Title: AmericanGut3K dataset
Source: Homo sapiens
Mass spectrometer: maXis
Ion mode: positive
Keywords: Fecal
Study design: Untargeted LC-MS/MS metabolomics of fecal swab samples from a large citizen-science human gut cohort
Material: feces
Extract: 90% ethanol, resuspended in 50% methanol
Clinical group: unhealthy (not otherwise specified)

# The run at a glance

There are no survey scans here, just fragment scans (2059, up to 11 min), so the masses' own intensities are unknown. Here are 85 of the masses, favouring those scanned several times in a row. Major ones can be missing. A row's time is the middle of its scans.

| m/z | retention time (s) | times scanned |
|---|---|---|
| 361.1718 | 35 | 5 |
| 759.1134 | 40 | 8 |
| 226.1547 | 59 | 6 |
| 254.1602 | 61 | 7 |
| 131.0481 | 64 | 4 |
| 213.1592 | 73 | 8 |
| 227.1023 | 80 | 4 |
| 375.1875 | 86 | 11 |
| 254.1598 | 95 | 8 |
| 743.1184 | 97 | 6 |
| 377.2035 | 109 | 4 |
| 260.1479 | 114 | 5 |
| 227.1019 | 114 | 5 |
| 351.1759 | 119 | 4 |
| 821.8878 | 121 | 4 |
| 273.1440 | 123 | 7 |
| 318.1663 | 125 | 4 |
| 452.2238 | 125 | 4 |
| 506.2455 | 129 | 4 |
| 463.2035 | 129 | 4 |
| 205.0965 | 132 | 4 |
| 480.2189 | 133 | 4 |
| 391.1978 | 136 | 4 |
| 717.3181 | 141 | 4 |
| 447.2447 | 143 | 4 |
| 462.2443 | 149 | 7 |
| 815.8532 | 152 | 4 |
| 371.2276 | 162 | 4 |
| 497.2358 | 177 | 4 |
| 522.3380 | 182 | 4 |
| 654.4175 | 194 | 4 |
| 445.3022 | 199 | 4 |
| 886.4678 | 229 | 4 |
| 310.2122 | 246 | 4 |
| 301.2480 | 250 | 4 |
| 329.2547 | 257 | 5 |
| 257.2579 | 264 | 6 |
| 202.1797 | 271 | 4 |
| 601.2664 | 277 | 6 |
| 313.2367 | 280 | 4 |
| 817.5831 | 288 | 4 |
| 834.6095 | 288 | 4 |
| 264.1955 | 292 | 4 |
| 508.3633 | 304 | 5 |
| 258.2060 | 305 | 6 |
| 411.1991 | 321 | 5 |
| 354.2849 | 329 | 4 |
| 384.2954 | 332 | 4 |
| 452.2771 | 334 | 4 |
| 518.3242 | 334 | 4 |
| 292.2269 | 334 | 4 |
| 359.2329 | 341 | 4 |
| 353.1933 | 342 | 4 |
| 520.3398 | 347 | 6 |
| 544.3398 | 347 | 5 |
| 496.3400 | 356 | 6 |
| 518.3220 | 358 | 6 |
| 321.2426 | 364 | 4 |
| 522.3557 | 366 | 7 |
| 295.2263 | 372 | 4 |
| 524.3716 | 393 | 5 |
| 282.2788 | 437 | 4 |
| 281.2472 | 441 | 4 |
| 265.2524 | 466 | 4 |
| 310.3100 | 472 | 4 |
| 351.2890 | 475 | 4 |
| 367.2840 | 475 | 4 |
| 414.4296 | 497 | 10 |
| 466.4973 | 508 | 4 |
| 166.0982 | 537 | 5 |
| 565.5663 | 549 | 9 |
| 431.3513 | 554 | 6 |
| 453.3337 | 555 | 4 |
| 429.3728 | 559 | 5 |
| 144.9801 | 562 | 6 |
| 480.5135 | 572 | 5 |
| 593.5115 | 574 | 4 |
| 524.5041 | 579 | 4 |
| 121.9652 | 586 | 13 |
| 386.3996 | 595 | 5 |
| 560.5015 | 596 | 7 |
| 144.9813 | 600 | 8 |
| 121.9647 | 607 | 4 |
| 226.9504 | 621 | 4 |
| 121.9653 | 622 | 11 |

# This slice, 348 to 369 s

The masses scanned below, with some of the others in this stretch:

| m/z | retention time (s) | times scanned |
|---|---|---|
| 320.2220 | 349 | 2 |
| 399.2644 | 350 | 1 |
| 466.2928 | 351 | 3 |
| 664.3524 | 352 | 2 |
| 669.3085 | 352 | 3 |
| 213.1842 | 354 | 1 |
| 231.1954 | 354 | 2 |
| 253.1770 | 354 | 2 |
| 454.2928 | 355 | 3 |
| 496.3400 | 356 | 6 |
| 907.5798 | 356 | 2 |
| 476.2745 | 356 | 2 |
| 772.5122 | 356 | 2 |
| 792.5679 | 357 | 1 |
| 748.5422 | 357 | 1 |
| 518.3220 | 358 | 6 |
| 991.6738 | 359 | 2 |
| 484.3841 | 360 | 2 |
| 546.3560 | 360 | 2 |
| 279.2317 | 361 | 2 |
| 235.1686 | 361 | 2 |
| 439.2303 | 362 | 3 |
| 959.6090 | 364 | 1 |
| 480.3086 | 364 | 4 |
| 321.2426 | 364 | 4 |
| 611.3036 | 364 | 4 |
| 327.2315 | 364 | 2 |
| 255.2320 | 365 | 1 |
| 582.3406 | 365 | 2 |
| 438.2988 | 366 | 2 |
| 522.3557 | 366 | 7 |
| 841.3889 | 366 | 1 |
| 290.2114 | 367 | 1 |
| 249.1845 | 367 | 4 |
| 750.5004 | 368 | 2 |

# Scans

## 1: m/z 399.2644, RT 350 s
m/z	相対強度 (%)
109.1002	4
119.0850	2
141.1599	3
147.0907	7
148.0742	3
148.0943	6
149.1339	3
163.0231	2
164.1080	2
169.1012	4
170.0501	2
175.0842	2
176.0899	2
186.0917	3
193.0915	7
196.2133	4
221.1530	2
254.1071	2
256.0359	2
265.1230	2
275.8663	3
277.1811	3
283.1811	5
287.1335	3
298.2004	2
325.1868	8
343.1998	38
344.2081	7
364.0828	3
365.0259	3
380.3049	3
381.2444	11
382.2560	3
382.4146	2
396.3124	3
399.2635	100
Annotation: Neutral losses: C4H8 to 343.1998. Best ion formula, uncertain: C24H35N2O3+. (p = 0.60)

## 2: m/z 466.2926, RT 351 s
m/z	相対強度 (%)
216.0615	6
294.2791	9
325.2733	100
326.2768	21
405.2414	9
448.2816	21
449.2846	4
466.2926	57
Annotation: Fragment formulas: 448.2816 C22H43NO6P+, 325.2733 C20H37O3+. Level 3: LPE 17:1 | C22H44NO7P | [M+H]+.

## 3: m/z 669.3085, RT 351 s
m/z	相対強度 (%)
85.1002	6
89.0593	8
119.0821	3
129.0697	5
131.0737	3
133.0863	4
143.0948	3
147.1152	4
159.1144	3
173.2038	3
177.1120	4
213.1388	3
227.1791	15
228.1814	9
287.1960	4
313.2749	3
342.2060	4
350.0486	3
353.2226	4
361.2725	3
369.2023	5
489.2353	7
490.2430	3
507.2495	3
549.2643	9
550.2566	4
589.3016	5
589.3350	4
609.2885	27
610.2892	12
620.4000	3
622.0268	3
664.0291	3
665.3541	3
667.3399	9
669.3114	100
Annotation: By mass alone: 147.1152 C11H15+, 129.0697 C10H9+, 89.0593 C4H9O2+, 85.1002 C6H13+.

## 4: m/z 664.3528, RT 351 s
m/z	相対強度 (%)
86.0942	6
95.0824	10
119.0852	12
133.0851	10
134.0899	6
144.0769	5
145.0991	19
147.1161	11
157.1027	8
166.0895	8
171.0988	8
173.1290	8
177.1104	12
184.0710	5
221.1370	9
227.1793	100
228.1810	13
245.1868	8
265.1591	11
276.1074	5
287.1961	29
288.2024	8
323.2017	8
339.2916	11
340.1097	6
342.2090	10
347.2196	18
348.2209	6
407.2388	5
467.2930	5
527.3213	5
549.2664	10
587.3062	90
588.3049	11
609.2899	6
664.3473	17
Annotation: Best ion formula, uncertain: C31H54NO14+. This ion alone may not settle the call.

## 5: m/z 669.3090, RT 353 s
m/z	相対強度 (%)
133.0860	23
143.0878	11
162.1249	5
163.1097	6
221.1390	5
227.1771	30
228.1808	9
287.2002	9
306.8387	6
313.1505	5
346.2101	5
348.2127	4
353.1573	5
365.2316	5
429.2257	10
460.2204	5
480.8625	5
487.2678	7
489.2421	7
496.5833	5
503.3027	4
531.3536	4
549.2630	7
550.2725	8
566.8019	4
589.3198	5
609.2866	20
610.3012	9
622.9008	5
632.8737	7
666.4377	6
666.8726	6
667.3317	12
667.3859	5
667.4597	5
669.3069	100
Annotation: Neutral losses: C2H4O2 to 609.2866, C6H12O6 to 489.2421. Best ion formula, uncertain: C31H50NaO14+. A better scan would help confirm this.

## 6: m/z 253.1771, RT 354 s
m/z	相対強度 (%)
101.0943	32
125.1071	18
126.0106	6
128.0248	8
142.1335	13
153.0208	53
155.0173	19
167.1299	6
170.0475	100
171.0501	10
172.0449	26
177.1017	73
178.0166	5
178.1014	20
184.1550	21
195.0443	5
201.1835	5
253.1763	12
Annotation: The ion is C13H26NaO3+. This ion alone may not settle the call. Much of the strong signal is not assigned to this ion.

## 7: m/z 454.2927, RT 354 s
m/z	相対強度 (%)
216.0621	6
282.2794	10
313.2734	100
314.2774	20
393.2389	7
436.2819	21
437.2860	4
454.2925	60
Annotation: Level 3: LPE 16:0 | C21H44NO7P | [M+H]+.

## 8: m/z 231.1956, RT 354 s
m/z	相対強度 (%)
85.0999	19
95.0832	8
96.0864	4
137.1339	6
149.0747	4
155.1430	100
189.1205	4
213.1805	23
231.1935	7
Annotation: Likely formula C13H26O3 ([M+H]+, ion C13H27O3+). A better scan would help confirm this. (p = 0.73)

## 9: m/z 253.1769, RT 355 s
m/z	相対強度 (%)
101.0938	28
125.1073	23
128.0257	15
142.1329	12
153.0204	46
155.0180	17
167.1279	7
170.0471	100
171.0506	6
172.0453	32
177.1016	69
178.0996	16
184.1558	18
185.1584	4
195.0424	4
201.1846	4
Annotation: Elutes with scan 8, and together they fit one molecule, C13H26O3, as [M+H]+ there and [M+Na]+ here. The ion is then C13H26NaO3+.

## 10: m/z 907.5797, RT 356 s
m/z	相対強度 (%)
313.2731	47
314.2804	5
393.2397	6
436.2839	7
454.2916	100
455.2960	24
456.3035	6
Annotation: Elutes with scan 7, and the two masses fit one molecule, C21H44NO7P, as [M+H]+ there and [2M+H]+ here. That would make the ion C42H89N2O14P2+.

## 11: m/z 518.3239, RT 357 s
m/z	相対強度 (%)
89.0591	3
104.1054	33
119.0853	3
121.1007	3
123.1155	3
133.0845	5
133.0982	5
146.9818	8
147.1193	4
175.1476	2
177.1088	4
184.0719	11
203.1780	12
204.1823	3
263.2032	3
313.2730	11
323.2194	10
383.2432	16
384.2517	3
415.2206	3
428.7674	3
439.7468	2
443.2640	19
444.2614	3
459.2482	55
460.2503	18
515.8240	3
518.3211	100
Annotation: Neutral losses: C3H9N to 459.2482. Best ion formula, uncertain: C24H50NNaO7P+. This ion alone may not settle the call.

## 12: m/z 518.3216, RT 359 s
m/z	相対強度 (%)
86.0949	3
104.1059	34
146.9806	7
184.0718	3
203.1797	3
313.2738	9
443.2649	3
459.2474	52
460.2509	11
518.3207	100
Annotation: [M+Na]+ of C24H50NO7P. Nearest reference: LPC 16:0; the fit is partial.

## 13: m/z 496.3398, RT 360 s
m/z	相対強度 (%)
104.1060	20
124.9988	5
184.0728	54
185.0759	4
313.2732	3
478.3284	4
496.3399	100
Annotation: Elutes with scan 12, and together they fit one molecule, C24H50NO7P, as [M+Na]+ there and [M+H]+ here. Fragments: 184.0728 C5H15NO4P+, 124.9988 C2H6O4P+, 104.1060 C5H14NO+. LPC 16:0, C24H50NO7P, [M+H]+; lysophosphatidylcholine by its class-specific fragments.

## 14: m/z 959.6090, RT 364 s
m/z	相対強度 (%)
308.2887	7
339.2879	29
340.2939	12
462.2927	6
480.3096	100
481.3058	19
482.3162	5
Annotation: The ion is C46H93N2O14P2+. (p = 0.97)

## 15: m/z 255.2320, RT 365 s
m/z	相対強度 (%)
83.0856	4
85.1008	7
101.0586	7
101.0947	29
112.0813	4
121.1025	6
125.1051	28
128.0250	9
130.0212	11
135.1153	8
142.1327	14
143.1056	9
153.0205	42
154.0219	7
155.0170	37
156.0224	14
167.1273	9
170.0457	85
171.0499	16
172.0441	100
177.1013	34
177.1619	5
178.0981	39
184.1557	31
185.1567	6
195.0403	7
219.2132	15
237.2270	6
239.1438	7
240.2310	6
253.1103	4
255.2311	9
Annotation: Best ion formula, uncertain: C16H31O2+. A better scan would help confirm this. Much of the strong signal is not assigned to this ion.

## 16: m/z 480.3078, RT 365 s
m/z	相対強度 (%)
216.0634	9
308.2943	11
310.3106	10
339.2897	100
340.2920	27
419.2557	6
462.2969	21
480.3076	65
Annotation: LPE 18:1, C23H46NO7P, [M+H]+; lysophosphatidylethanolamine by its class-specific fragments. Double-bond position and branching are not determined.

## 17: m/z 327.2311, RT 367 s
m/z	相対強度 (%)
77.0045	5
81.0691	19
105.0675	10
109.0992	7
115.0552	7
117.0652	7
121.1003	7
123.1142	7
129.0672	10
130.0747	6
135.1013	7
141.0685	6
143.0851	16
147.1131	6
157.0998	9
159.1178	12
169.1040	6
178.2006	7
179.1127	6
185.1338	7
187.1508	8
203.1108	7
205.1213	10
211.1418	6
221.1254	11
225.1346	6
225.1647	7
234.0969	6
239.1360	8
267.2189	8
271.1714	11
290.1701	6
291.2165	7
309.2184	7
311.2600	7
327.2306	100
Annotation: Neutral losses: H2O to 309.2184. The ion is C22H31O2+.

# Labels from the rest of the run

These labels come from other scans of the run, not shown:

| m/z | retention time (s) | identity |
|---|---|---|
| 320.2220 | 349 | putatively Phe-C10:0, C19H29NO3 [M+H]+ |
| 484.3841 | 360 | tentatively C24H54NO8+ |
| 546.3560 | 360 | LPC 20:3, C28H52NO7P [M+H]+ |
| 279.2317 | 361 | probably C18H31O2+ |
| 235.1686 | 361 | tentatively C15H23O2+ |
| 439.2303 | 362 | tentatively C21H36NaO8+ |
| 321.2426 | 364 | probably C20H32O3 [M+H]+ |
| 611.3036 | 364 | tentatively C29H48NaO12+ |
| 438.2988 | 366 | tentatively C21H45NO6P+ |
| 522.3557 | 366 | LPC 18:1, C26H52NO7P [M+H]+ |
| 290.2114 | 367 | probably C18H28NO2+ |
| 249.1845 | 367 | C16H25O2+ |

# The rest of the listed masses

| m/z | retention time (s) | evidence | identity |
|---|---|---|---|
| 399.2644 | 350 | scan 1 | tentatively C24H35N2O3+ |
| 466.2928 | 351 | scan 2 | LPE 17:1, C22H44NO7P [M+H]+ |
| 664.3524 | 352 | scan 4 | tentatively C31H54NO14+ |
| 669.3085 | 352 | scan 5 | tentatively C31H50NaO14+ |
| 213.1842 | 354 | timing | probably [M+H-H2O]+ of the molecule that gives 231.1954 (C13H26O3) |
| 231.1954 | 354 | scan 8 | probably C13H26O3 [M+H]+ |
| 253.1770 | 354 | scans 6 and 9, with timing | probably [M+Na]+ of the molecule that gives 231.1954 (C13H26O3) |
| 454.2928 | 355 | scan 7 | LPE 16:0, C21H44NO7P [M+H]+ |
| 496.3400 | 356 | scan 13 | LPC 16:0, C24H50NO7P [M+H]+ |
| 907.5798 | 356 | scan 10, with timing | probably [2M+H]+ of the molecule that gives 454.2928 (LPE 16:0) |
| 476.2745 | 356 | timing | probably [M+Na]+ of the molecule that gives 454.2928 (LPE 16:0) |
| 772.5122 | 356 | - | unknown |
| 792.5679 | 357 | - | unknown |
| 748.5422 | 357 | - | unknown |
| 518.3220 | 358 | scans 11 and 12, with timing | probably [M+Na]+ of the molecule that gives 496.3400 (LPC 16:0) |
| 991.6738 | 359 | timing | probably [2M+H]+ of the molecule that gives 496.3400 (LPC 16:0) |
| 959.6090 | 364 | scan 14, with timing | probably [2M+H]+ of the molecule that gives 480.3086 (LPE 18:1) |
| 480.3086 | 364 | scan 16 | LPE 18:1, C23H46NO7P [M+H]+ |
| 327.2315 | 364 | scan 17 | probably C22H31O2+ |
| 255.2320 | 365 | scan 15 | tentatively C16H31O2+ (the spectrum may be mixed) |
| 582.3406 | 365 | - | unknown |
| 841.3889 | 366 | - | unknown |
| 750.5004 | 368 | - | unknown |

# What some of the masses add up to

- At 354 s, 3 masses probably come from one molecule, C13H26O3: 231.1954 [M+H]+, 253.1770 [M+Na]+ and 213.1842 [M+H-H2O]+.
- At 355 s, 3 masses probably come from one molecule, LPE 16:0 (C21H44NO7P): 454.2928 [M+H]+, 476.2745 [M+Na]+ and 907.5798 [2M+H]+.
- At 356 s, 3 masses probably come from one molecule, LPC 16:0 (C24H50NO7P): 496.3400 [M+H]+, 518.3220 [M+Na]+ and 991.6738 [2M+H]+.
- At 364 s, 2 masses probably come from one molecule, LPE 18:1 (C23H46NO7P): 480.3086 [M+H]+ and 959.6090 [2M+H]+.